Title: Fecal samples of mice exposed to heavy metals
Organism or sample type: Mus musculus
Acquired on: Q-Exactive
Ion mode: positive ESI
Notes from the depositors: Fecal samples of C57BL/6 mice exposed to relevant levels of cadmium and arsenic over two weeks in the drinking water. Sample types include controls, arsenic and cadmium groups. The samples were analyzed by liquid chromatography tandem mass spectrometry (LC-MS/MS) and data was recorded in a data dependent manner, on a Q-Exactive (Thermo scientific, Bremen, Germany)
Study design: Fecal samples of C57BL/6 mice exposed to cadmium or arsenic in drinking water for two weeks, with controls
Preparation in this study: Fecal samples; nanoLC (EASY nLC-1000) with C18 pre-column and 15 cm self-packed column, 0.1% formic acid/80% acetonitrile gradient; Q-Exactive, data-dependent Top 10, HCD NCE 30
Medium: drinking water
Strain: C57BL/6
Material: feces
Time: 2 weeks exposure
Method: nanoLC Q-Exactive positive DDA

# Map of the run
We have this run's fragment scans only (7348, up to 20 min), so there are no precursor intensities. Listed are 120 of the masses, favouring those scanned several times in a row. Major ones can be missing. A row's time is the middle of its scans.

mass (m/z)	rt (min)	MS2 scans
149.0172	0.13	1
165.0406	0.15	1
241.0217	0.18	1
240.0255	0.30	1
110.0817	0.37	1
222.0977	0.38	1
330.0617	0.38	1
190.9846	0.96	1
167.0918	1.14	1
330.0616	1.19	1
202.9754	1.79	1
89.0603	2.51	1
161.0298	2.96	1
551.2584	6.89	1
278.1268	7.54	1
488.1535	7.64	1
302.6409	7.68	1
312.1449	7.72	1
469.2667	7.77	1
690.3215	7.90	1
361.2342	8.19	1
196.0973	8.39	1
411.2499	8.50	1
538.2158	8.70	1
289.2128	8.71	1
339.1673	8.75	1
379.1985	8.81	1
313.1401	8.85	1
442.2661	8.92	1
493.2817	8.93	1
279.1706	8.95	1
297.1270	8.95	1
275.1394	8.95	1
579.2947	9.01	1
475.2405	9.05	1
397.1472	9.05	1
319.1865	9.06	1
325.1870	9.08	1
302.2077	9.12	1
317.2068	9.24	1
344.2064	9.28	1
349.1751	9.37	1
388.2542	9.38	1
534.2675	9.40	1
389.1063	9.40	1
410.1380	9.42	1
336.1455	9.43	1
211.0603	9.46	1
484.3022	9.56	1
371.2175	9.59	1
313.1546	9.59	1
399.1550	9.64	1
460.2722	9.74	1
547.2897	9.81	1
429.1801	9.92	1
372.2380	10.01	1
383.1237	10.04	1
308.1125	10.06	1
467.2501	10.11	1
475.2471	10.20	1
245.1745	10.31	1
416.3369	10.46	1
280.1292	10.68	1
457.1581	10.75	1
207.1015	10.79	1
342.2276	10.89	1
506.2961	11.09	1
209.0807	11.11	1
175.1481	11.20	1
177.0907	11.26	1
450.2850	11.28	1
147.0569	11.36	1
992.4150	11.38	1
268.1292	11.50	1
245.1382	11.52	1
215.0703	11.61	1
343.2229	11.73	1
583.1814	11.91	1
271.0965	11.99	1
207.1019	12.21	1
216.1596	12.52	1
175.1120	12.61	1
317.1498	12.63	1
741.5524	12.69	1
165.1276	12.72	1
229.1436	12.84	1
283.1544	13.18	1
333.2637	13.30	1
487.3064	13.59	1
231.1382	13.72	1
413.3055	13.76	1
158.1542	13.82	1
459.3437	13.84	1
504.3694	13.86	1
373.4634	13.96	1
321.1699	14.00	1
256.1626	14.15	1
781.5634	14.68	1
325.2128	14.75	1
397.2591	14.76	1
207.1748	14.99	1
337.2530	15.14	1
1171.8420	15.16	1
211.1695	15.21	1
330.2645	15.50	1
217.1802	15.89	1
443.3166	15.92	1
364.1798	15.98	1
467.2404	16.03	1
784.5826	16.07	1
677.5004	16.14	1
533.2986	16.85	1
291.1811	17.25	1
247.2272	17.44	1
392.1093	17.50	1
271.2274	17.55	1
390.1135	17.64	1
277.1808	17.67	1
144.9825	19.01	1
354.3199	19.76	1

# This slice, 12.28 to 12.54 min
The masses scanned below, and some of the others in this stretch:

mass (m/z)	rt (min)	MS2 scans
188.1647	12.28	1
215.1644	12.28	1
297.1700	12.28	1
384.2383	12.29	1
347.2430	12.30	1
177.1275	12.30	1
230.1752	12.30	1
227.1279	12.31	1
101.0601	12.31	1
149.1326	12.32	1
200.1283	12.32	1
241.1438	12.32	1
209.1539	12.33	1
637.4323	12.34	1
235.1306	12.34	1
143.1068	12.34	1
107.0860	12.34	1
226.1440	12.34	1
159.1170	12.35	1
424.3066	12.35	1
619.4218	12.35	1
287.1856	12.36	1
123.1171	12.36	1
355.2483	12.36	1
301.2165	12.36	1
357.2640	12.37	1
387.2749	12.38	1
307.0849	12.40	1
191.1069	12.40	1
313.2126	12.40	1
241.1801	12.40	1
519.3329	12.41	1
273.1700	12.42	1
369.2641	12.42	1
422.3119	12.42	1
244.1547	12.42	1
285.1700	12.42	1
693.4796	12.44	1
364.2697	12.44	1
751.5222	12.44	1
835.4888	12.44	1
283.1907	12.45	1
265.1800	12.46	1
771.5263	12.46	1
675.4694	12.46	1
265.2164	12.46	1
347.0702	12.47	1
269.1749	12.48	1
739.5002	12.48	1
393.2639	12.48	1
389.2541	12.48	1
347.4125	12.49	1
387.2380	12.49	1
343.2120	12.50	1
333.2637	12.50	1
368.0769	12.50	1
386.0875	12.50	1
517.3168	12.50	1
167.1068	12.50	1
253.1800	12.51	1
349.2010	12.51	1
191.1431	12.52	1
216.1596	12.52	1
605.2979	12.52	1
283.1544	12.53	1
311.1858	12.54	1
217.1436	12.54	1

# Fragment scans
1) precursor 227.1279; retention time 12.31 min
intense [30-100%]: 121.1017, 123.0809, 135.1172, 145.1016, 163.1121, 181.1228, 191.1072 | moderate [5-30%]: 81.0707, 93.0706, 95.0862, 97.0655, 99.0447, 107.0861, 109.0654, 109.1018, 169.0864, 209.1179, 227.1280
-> Ion C12H19O4+, likely [M+H]+ of C12H18O4; structure open.
Annotated peaks: 227.1280 = precursor; 209.1179 = C12H17O3+ loss of H2O; 191.1072 = C12H15O2+ loss of 2 H2O; 181.1228 = C11H17O2+ loss of CH2O2; 169.0864 = C9H13O3+ loss of C3H6O; 163.1121 = C11H15O+ loss of CH2O2 + H2O; 145.1016 = C11H13+; 135.1172 = C10H15+ loss of C2H4O4; 123.0809 = C8H11O+; 121.1017 = C9H13+; 109.1018 = C8H13+; 109.0654 = C7H9O+; 107.0861 = C8H11+; 99.0447 = C5H7O2+; 97.0655 = C6H9O+; 95.0862 = C7H11+; 93.0706 = C7H9+; 81.0707 = C6H9+

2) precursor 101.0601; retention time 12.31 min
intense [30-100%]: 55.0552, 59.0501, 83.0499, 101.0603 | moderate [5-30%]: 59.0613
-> Composition C5H9O2+; not identified further. Likely class: Lactones.
Annotated peaks: 101.0603 = precursor; 83.0499 = C5H7O+ loss of H2O; 59.0501 = C3H7O+ loss of C2H2O; 55.0552 = C4H7+ loss of CH2O2

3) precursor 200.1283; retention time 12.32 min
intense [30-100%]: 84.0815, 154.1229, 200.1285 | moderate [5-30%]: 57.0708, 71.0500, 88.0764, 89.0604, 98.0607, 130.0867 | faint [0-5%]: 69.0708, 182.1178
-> Composition C10H18NO3+; not identified further.
Annotated peaks: 200.1285 = precursor; 182.1178 = C10H16NO2+ loss of H2O; 154.1229 = C9H16NO+ loss of CH2O2; 130.0867 = C6H12NO2+ loss of C4H6O; 98.0607 = C5H8NO+; 89.0604 = C4H9O2+; 88.0764 = C4H10NO+; 84.0815 = C5H10N+; 71.0500 = C4H7O+; 69.0708 = C5H9+; 57.0708 = C4H9+

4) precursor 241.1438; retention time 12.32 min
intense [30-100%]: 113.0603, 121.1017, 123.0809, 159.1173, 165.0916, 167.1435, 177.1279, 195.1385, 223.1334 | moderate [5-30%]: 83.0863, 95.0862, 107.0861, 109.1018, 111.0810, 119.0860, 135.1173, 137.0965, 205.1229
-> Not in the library, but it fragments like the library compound (CC(C(=O)O)=C1CCC2(C)CCC(O)C(C)C2C1=O) offset by -26.0157 = -C2H2. Formula C13H20O4, [M+H]+. Treat the relationship as a lead only.
Annotated peaks: 223.1334 = C13H19O3+ loss of H2O; 205.1229 = C13H17O2+ loss of 2 H2O; 195.1385 = C12H19O2+ loss of CH2O2; 177.1279 = C12H17O+ loss of CH2O2 + H2O; 167.1435 = C11H19O+ loss of C2H2O3; 159.1173 = C12H15+; 137.0965 = C9H13O+; 135.1173 = C10H15+; 123.0809 = C8H11O+; 121.1017 = C9H13+; 119.0860 = C9H11+; 113.0603 = C6H9O2+; 111.0810 = C7H11O+; 109.1018 = C8H13+; 107.0861 = C8H11+; 95.0862 = C7H11+; 83.0863 = C6H11+

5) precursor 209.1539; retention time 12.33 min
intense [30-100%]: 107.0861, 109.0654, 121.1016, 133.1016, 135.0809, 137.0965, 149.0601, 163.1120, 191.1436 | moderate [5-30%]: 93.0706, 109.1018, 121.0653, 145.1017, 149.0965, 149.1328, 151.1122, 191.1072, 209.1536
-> Composition C13H21O2+; not identified further.
Annotated peaks: 209.1536 = precursor; 191.1436 = C13H19O+ loss of H2O; 163.1120 = C11H15O+ loss of C2H6O; 151.1122 = C10H15O+ loss of C3H6O; 149.1328 = C11H17+ loss of C2H4O2; 149.0965 = C10H13O+ loss of C3H8O; 145.1017 = C11H13+; 137.0965 = C9H13O+ loss of C4H8O; 135.0809 = C9H11O+ loss of C4H10O; 133.1016 = C10H13+ loss of C3H8O2; 121.1016 = C9H13+ loss of C4H8O2; 121.0653 = C8H9O+ loss of C5H12O; 109.1018 = C8H13+; 109.0654 = C7H9O+; 107.0861 = C8H11+; 93.0706 = C7H9+

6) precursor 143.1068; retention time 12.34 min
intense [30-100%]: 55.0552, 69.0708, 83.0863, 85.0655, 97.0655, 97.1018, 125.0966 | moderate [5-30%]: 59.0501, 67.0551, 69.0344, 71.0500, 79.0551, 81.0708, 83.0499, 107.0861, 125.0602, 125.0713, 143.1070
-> Ion C8H15O2+, likely [M+H]+ of C8H14O2; structure open.
Annotated peaks: 143.1070 = precursor; 125.0966 = C8H13O+ loss of H2O; 107.0861 = C8H11+ loss of 2 H2O; 97.1018 = C7H13+ loss of CH2O2; 97.0655 = C6H9O+ loss of C2H6O; 85.0655 = C5H9O+ loss of C3H6O; 83.0863 = C6H11+ loss of C2H4O2; 83.0499 = C5H7O+ loss of C3H8O; 81.0708 = C6H9+ loss of C2H6O2; 79.0551 = C6H7+; 71.0500 = C4H7O+ loss of C4H8O; 69.0708 = C5H9+ loss of C3H6O2; 69.0344 = C4H5O+ loss of C4H10O; 67.0551 = C5H7+ loss of C3H8O2; 59.0501 = C3H7O+ loss of C5H8O; 55.0552 = C4H7+ loss of C4H8O2

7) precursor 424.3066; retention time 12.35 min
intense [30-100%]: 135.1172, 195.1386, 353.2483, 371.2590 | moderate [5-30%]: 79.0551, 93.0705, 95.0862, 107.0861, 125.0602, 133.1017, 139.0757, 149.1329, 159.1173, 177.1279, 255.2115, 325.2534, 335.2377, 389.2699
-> Ion C24H42NO5+, likely [M+NH4]+ of C24H38O5; structure open.
Annotated peaks: 389.2699 = C24H37O4+ loss of H2O + NH3; 371.2590 = C24H35O3+ loss of 2 H2O + NH3; 353.2483 = C24H33O2+; 335.2377 = C24H31O+; 325.2534 = C23H33O+; 195.1386 = C12H19O2+; 177.1279 = C12H17O+; 159.1173 = C12H15+; 149.1329 = C11H17+; 139.0757 = C8H11O2+; 135.1172 = C10H15+; 133.1017 = C10H13+; 125.0602 = C7H9O2+; 107.0861 = C8H11+; 95.0862 = C7H11+; 93.0705 = C7H9+; 79.0551 = C6H7+

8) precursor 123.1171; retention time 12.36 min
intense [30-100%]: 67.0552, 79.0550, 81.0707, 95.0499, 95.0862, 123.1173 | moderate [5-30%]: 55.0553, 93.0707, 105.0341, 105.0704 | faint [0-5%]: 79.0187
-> Composition C9H15+; not identified further.
Annotated peaks: 123.1173 = precursor; 95.0862 = C7H11+ loss of C2H4; 93.0707 = C7H9+ loss of C2H6; 81.0707 = C6H9+ loss of C3H6; 79.0550 = C6H7+ loss of C3H8; 67.0552 = C5H7+ loss of C4H8; 55.0553 = C4H7+ loss of C5H8

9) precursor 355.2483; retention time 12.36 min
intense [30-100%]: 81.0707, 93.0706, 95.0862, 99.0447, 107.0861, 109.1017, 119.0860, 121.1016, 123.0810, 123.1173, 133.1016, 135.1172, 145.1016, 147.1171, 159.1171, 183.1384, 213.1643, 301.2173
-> Composition C20H35O5+; not identified further. Likely class: Prenol lipids.
Annotated peaks: 301.2173 = C20H29O2+ loss of 3 H2O; 183.1384 = C11H19O2+; 159.1171 = C12H15+; 147.1171 = C11H15+; 145.1016 = C11H13+; 135.1172 = C10H15+; 133.1016 = C10H13+; 123.1173 = C9H15+; 123.0810 = C8H11O+; 121.1016 = C9H13+; 119.0860 = C9H11+; 109.1017 = C8H13+; 107.0861 = C8H11+; 99.0447 = C5H7O2+; 95.0862 = C7H11+; 93.0706 = C7H9+; 81.0707 = C6H9+

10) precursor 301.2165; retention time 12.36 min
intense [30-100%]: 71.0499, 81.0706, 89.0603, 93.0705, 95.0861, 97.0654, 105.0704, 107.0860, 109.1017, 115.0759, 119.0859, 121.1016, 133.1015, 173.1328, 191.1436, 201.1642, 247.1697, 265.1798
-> Composition C20H29O2+; not identified further.
Annotated peaks: 247.1697 = C16H23O2+ loss of C4H6; 201.1642 = C15H21+; 191.1436 = C13H19O+; 173.1328 = C13H17+; 133.1015 = C10H13+; 121.1016 = C9H13+; 119.0859 = C9H11+; 115.0759 = C6H11O2+; 109.1017 = C8H13+; 107.0860 = C8H11+; 105.0704 = C8H9+; 97.0654 = C6H9O+; 95.0861 = C7H11+; 93.0705 = C7H9+; 81.0706 = C6H9+; 71.0499 = C4H7O+

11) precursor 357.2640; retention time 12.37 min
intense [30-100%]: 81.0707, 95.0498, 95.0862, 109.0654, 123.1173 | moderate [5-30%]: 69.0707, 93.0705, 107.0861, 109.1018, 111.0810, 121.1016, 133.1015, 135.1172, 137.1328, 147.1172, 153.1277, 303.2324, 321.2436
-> Ion C20H37O5+, likely [M+H]+ of C20H36O5; structure open.
Annotated peaks: 321.2436 = C20H33O3+ loss of 2 H2O; 303.2324 = C20H31O2+ loss of 3 H2O; 153.1277 = C10H17O+; 147.1172 = C11H15+; 137.1328 = C10H17+; 135.1172 = C10H15+; 133.1015 = C10H13+; 123.1173 = C9H15+; 121.1016 = C9H13+; 111.0810 = C7H11O+; 109.1018 = C8H13+; 109.0654 = C7H9O+; 107.0861 = C8H11+; 95.0862 = C7H11+; 95.0498 = C6H7O+; 93.0705 = C7H9+; 81.0707 = C6H9+; 69.0707 = C5H9+

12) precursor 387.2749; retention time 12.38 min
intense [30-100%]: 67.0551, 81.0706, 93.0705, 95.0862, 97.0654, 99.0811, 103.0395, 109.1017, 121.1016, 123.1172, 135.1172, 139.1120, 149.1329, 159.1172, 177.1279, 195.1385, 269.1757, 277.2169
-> A weak lead: MG 18:2;O2, C21H38O6, [M+H]+.
Annotated peaks: 277.2169 = C18H29O2+; 269.1757 = C15H25O4+; 195.1385 = C12H19O2+; 177.1279 = C12H17O+; 159.1172 = C12H15+; 149.1329 = C11H17+; 139.1120 = C9H15O+; 135.1172 = C10H15+; 123.1172 = C9H15+; 121.1016 = C9H13+; 109.1017 = C8H13+; 103.0395 = C4H7O3+; 99.0811 = C6H11O+; 97.0654 = C6H9O+; 95.0862 = C7H11+; 93.0705 = C7H9+; 81.0706 = C6H9+; 67.0551 = C5H7+

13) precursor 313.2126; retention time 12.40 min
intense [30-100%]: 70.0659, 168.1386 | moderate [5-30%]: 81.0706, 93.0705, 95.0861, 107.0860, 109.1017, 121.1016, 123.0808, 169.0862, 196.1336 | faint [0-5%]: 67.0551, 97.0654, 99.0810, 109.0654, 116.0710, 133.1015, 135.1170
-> Ion C16H29N2O4+, likely [M+H]+ of C16H28N2O4; structure open. Likely class: Carboxylic acids and derivatives.
Annotated peaks: 196.1336 = C11H18NO2+; 169.0862 = C9H13O3+; 168.1386 = C10H18NO+; 135.1170 = C10H15+; 133.1015 = C10H13+; 123.0808 = C8H11O+; 121.1016 = C9H13+; 116.0710 = C5H10NO2+; 109.1017 = C8H13+; 109.0654 = C7H9O+; 107.0860 = C8H11+; 99.0810 = C6H11O+; 97.0654 = C6H9O+; 95.0861 = C7H11+; 93.0705 = C7H9+; 81.0706 = C6H9+; 70.0659 = C4H8N+; 67.0551 = C5H7+

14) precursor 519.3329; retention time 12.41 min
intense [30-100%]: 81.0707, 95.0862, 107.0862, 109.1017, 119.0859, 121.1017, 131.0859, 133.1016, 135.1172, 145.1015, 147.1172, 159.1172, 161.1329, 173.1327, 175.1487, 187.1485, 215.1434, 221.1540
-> Best ion formula, uncertain: C30H47O7+.
Annotated peaks: 221.1540 = C14H21O2+; 215.1434 = C15H19O+; 187.1485 = C14H19+; 175.1487 = C13H19+; 173.1327 = C13H17+; 161.1329 = C12H17+; 159.1172 = C12H15+; 147.1172 = C11H15+; 145.1015 = C11H13+; 135.1172 = C10H15+; 133.1016 = C10H13+; 131.0859 = C10H11+; 121.1017 = C9H13+; 119.0859 = C9H11+; 109.1017 = C8H13+; 107.0862 = C8H11+; 95.0862 = C7H11+; 81.0707 = C6H9+

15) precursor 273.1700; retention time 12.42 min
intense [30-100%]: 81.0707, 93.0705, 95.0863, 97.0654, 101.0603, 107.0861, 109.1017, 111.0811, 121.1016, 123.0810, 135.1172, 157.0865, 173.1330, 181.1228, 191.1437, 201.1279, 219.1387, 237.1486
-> Composition C14H25O5+; not identified further.
Annotated peaks: 237.1486 = C14H21O3+ loss of 2 H2O; 219.1387 = C14H19O2+ loss of 3 H2O; 201.1279 = C14H17O+; 191.1437 = C13H19O+; 181.1228 = C11H17O2+ loss of C3H8O3; 173.1330 = C13H17+; 157.0865 = C8H13O3+; 135.1172 = C10H15+; 123.0810 = C8H11O+; 121.1016 = C9H13+; 111.0811 = C7H11O+; 109.1017 = C8H13+; 107.0861 = C8H11+; 101.0603 = C5H9O2+; 97.0654 = C6H9O+; 95.0863 = C7H11+; 93.0705 = C7H9+; 81.0707 = C6H9+

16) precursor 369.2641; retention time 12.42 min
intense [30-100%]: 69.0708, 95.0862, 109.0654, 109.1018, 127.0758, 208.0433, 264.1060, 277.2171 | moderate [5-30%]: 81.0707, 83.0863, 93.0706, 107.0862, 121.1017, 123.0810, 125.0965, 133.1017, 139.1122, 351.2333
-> Elutes with scan 12, and the two masses fit one molecule, C21H38O6, as [M+H]+ there and [M+H-H2O]+ here. The ion is then C21H37O5+.
Annotated peaks: 277.2171 = C18H29O2+ loss of C3H8O3; 139.1122 = C9H15O+; 133.1017 = C10H13+; 127.0758 = C7H11O2+; 125.0965 = C8H13O+; 123.0810 = C8H11O+; 121.1017 = C9H13+; 109.1018 = C8H13+; 109.0654 = C7H9O+; 107.0862 = C8H11+; 95.0862 = C7H11+; 93.0706 = C7H9+; 83.0863 = C6H11+; 81.0707 = C6H9+; 69.0708 = C5H9+

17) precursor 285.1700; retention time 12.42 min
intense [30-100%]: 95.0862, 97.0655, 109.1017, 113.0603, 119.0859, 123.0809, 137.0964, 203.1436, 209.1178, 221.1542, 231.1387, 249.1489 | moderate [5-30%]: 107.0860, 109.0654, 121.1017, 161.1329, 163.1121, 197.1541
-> Composition C15H25O5+; not identified further.
Annotated peaks: 249.1489 = C15H21O3+ loss of 2 H2O; 231.1387 = C15H19O2+ loss of 3 H2O; 221.1542 = C14H21O2+ loss of CH2O2 + H2O; 209.1178 = C12H17O3+ loss of C3H8O2; 203.1436 = C14H19O+; 197.1541 = C12H21O2+ loss of C3H4O3; 163.1121 = C11H15O+; 161.1329 = C12H17+; 137.0964 = C9H13O+; 123.0809 = C8H11O+; 121.1017 = C9H13+; 119.0859 = C9H11+; 113.0603 = C6H9O2+; 109.1017 = C8H13+; 109.0654 = C7H9O+; 107.0860 = C8H11+; 97.0655 = C6H9O+; 95.0862 = C7H11+

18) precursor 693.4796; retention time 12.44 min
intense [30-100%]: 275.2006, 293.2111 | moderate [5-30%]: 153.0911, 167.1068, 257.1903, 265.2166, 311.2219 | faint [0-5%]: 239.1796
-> Composition C36H69O12+; not identified further. Likely class: Fatty Acyls.
Structure candidates for C18H34O6 [2M+H]+, most likely first: Phloionic acid, O=C(O)CCCCCCCC(O)C(O)CCCCCCCC(=O)O 0.20; none of these 0.80
Annotated peaks: 311.2219 = C18H31O4+; 293.2111 = C18H29O3+; 275.2006 = C18H27O2+; 265.2166 = C17H29O2+; 257.1903 = C18H25O+; 239.1796 = C18H23+; 167.1068 = C10H15O2+; 153.0911 = C9H13O2+

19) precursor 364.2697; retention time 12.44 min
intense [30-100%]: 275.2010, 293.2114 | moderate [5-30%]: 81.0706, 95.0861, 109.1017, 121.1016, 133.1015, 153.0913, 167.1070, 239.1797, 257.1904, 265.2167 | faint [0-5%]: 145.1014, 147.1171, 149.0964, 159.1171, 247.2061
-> Ion C18H38NO6+, likely [M+NH4]+ of C18H34O6; structure open. Likely class: Fatty Acyls.
Annotated peaks: 293.2114 = C18H29O3+; 275.2010 = C18H27O2+; 265.2167 = C17H29O2+; 247.2061 = C17H27O+; 167.1070 = C10H15O2+; 159.1171 = C12H15+; 153.0913 = C9H13O2+; 149.0964 = C10H13O+; 147.1171 = C11H15+; 145.1014 = C11H13+; 133.1015 = C10H13+; 121.1016 = C9H13+; 109.1017 = C8H13+; 95.0861 = C7H11+; 81.0706 = C6H9+

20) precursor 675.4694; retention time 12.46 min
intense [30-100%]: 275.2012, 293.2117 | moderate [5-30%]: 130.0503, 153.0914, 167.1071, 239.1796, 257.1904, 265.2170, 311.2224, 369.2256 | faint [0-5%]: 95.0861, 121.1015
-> Best ion formula, uncertain: C36H67O11+. This ion alone may not settle the call.
Annotated peaks: 311.2224 = C18H31O4+; 293.2117 = C18H29O3+; 275.2012 = C18H27O2+; 265.2170 = C17H29O2+; 257.1904 = C18H25O+; 239.1796 = C18H23+; 167.1071 = C10H15O2+; 153.0914 = C9H13O2+; 121.1015 = C9H13+; 95.0861 = C7H11+

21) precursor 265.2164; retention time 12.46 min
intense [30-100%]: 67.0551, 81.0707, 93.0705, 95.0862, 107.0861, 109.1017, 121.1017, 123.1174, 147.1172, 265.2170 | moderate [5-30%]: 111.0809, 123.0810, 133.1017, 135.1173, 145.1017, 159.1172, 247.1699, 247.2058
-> Composition C17H29O2+; not identified further. Likely class: Fatty Acyls.
Annotated peaks: 265.2170 = precursor; 247.2058 = C17H27O+ loss of H2O; 147.1172 = C11H15+; 145.1017 = C11H13+; 135.1173 = C10H15+; 133.1017 = C10H13+; 123.1174 = C9H15+; 123.0810 = C8H11O+; 121.1017 = C9H13+; 111.0809 = C7H11O+; 109.1017 = C8H13+; 107.0861 = C8H11+; 95.0862 = C7H11+; 93.0705 = C7H9+; 81.0707 = C6H9+; 67.0551 = C5H7+

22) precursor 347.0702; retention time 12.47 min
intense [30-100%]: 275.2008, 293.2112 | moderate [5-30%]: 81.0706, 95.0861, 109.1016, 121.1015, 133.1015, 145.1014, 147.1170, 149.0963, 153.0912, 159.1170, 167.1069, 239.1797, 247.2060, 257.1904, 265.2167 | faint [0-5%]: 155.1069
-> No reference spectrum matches. Formula: undetermined. Small ions: 145.1014 C11H13+, 133.1015 C10H13+, 121.1015 C9H13+, 109.1016 C8H13+, 95.0861 C7H11+, 81.0706 C6H9+.

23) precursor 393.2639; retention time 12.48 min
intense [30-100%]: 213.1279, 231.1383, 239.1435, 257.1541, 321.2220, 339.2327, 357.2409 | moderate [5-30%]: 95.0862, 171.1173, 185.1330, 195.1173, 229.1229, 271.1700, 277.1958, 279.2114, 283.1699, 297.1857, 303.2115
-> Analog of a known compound (CC(C=CC(=O)O)C1CCC2C3C(O)C(O)C4CC(O)CCC4(C)C3CCC12C); mass difference -14.0157, -CH2. Formula C23H36O5, [M+H]+. The formula is firmer than the structure.
Annotated peaks: 339.2327 = C23H31O2+ loss of 3 H2O; 321.2220 = C23H29O+; 303.2115 = C23H27+; 297.1857 = C20H25O2+; 279.2114 = C21H27+; 277.1958 = C21H25+; 231.1383 = C15H19O2+; 213.1279 = C15H17O+; 195.1173 = C15H15+; 185.1330 = C14H17+; 171.1173 = C13H15+

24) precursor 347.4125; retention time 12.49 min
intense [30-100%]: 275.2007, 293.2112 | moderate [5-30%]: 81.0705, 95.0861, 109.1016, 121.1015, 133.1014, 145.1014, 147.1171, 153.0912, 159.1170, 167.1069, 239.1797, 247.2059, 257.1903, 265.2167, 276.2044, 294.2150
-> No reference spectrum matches. Formula: undetermined. Small ions: 147.1171 C11H15+, 145.1014 C11H13+, 133.1014 C10H13+, 121.1015 C9H13+, 109.1016 C8H13+, 95.0861 C7H11+, 81.0705 C6H9+.

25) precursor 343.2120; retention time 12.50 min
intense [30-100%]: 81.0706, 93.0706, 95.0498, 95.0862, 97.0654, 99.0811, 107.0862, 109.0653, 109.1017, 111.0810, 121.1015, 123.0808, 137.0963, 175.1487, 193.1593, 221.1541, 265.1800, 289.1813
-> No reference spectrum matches. Formula: undetermined. Losses from the precursor: 3 H2O to 289.1813. Small ions: 121.1015 C9H13+, 109.1017 C8H13+, 107.0862 C8H11+, 99.0811 C6H11O+, 97.0654 C6H9O+, 95.0862 C7H11+, 95.0498 C6H7O+, 93.0706 C7H9+, 81.0706 C6H9+.

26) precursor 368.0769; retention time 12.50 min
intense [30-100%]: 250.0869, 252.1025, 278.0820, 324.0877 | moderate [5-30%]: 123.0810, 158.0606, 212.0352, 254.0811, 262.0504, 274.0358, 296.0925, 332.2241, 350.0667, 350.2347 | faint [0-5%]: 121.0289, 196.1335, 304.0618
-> Composition C19H14NO7+; not identified further.
Annotated peaks: 350.0667 = C19H12NO6+ loss of H2O; 324.0877 = C18H14NO5+ loss of CO2; 304.0618 = C18H10NO4+ loss of CH2O2 + H2O; 296.0925 = C17H14NO4+ loss of C2O3; 278.0820 = C17H12NO3+ loss of C2H2O4; 274.0358 = C13H8NO6+ loss of C6H6O; 254.0811 = C15H12NO3+; 252.1025 = C16H14NO2+; 250.0869 = C16H12NO2+; 158.0606 = C10H8NO+; 121.0289 = C7H5O2+

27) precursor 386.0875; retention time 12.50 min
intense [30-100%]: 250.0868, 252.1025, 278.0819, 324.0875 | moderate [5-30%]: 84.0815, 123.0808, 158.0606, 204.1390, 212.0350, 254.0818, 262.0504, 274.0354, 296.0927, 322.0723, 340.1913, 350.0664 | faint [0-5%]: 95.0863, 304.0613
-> Ion C19H16NO8+, likely [M+H]+ of C19H15NO8; structure open.
Annotated peaks: 350.0664 = C19H12NO6+ loss of 2 H2O; 324.0875 = C18H14NO5+ loss of CH2O3; 322.0723 = C18H12NO5+ loss of CH2O2 + H2O; 304.0613 = C18H10NO4+; 296.0927 = C17H14NO4+ loss of C2H2O4; 278.0819 = C17H12NO3+; 274.0354 = C13H8NO6+; 254.0818 = C15H12NO3+; 252.1025 = C16H14NO2+; 250.0868 = C16H12NO2+; 158.0606 = C10H8NO+

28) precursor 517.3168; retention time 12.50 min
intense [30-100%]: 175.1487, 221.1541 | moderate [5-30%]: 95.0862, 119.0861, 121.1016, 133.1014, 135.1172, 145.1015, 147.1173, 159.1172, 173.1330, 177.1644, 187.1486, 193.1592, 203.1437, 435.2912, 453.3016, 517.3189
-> Ion C30H45O7+, likely [M+H]+ of C30H44O7; structure open. Likely class: Prenol lipids.
Annotated peaks: 517.3189 = precursor; 453.3016 = C29H41O4+ loss of CH2O2 + H2O; 435.2912 = C29H39O3+; 221.1541 = C14H21O2+; 203.1437 = C14H19O+; 193.1592 = C13H21O+; 187.1486 = C14H19+; 177.1644 = C13H21+; 175.1487 = C13H19+; 173.1330 = C13H17+; 159.1172 = C12H15+; 147.1173 = C11H15+; 145.1015 = C11H13+; 135.1172 = C10H15+; 133.1014 = C10H13+; 121.1016 = C9H13+; 119.0861 = C9H11+; 95.0862 = C7H11+

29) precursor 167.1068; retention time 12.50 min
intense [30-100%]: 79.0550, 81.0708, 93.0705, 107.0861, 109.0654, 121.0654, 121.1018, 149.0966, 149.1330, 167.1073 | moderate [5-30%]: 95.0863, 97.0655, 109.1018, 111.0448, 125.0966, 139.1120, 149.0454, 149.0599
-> Composition C10H15O2+; not identified further.
Annotated peaks: 167.1073 = precursor; 149.0966 = C10H13O+ loss of H2O; 139.1120 = C9H15O+ loss of CO; 125.0966 = C8H13O+ loss of C2H2O; 121.1018 = C9H13+ loss of CH2O2; 121.0654 = C8H9O+ loss of C2H6O; 111.0448 = C6H7O2+ loss of C4H8; 109.1018 = C8H13+ loss of C2H2O2; 109.0654 = C7H9O+ loss of C3H6O; 107.0861 = C8H11+ loss of C2H4O2; 97.0655 = C6H9O+ loss of C4H6O; 95.0863 = C7H11+ loss of C3H4O2; 93.0705 = C7H9+ loss of C3H6O2; 81.0708 = C6H9+ loss of C4H6O2; 79.0550 = C6H7+ loss of C4H8O2

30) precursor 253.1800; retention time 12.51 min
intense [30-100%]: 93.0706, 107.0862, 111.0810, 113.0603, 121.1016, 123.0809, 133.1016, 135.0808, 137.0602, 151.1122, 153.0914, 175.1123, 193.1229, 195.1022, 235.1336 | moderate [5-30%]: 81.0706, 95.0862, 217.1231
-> Ion C15H25O3+, likely [M+H]+ of C15H24O3; structure open.
Annotated peaks: 195.1022 = C11H15O3+ loss of C4H10; 193.1229 = C12H17O2+ loss of C3H8O; 175.1123 = C12H15O+; 153.0914 = C9H13O2+; 151.1122 = C10H15O+; 137.0602 = C8H9O2+; 135.0808 = C9H11O+; 133.1016 = C10H13+; 123.0809 = C8H11O+; 121.1016 = C9H13+; 113.0603 = C6H9O2+; 111.0810 = C7H11O+; 107.0862 = C8H11+; 95.0862 = C7H11+; 93.0706 = C7H9+; 81.0706 = C6H9+

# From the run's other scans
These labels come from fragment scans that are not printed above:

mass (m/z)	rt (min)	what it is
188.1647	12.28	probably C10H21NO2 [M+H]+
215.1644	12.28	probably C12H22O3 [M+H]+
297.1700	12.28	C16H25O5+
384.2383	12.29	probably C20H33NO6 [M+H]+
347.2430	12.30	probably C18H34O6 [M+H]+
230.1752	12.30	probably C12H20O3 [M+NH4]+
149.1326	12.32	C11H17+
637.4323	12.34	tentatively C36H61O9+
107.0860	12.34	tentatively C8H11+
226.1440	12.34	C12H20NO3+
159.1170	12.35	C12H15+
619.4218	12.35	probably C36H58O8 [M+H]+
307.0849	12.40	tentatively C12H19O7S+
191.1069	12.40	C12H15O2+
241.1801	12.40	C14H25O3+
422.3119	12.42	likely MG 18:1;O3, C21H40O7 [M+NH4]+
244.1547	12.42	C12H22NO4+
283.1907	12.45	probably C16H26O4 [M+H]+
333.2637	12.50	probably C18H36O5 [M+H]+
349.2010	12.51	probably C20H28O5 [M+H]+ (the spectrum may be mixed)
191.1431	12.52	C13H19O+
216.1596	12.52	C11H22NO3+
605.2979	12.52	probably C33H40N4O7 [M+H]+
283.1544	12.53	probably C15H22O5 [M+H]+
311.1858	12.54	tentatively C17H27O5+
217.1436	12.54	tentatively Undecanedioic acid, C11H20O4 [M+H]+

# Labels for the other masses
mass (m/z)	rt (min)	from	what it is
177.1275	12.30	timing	probably [M+H-2H2O]+ of the molecule that gives 230.1752 (C12H20O3)
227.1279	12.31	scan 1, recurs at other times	probably C12H18O4 [M+H]+ (perhaps background, or a peak's tail)
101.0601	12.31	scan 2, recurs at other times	C5H9O2+ (perhaps background, or a peak's tail)
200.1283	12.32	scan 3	C10H18NO3+
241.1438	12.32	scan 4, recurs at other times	probably C13H20O4 [M+H]+ (perhaps background, or a peak's tail)
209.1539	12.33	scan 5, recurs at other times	C13H21O2+ (perhaps background, or a peak's tail)
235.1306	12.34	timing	probably [M+Na]+ of the molecule that gives 230.1752 (C12H20O3)
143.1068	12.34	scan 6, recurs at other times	probably C8H14O2 [M+H]+ (perhaps background, or a peak's tail)
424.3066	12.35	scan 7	probably C24H38O5 [M+NH4]+
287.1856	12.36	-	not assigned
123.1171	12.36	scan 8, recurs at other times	C9H15+ (perhaps background, or a peak's tail)
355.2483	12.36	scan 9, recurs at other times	C20H35O5+ (perhaps background, or a peak's tail)
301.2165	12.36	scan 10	C20H29O2+
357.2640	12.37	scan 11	probably C20H36O5 [M+H]+
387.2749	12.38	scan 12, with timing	tentatively MG 18:2;O2, C21H38O6 [M+H]+, though it may just be [M+H-H2O]+ of the molecule that gives 422.3119 (likely MG 18:1;O3)
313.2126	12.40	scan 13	probably C16H28N2O4 [M+H]+
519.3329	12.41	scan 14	tentatively C30H47O7+
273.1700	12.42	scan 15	C14H25O5+
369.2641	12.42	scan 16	C21H37O5+
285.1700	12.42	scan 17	C15H25O5+
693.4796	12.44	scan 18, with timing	probably [2M+H]+ of the molecule that gives 364.2697 (C18H34O6)
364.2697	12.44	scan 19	probably C18H34O6 [M+NH4]+
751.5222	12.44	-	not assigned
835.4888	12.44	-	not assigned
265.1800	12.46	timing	probably [M+H-H2O]+ of the molecule that gives 283.1907 (C16H26O4)
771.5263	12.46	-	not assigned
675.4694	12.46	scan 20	tentatively C36H67O11+
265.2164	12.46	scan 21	C17H29O2+
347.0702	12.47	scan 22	not assigned
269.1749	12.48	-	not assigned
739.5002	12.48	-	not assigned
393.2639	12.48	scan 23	probably C23H36O5 [M+H]+
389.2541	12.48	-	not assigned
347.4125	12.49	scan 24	not assigned
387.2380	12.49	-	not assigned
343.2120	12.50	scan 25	not assigned
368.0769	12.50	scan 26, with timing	probably [M+H-H2O]+ of the molecule that gives 386.0875 (C19H15NO8)
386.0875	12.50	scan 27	probably C19H15NO8 [M+H]+
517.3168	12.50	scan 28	probably C30H44O7 [M+H]+
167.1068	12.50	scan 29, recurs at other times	C10H15O2+ (perhaps background, or a peak's tail)
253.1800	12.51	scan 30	probably C15H24O3 [M+H]+

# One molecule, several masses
- At 12.30 min, 3 masses probably come from one molecule, C12H20O3: 230.1752 [M+NH4]+, 235.1306 [M+Na]+ and 177.1275 [M+H-2H2O]+.
- At 12.44 min, 2 masses probably come from one molecule, C18H34O6: 364.2697 [M+NH4]+ and 693.4796 [2M+H]+.
- At 12.45 min, 2 masses probably come from one molecule, C16H26O4: 283.1907 [M+H]+ and 265.1800 [M+H-H2O]+.
- At 12.50 min, 2 masses probably come from one molecule, C19H15NO8: 386.0875 [M+H]+ and 368.0769 [M+H-H2O]+.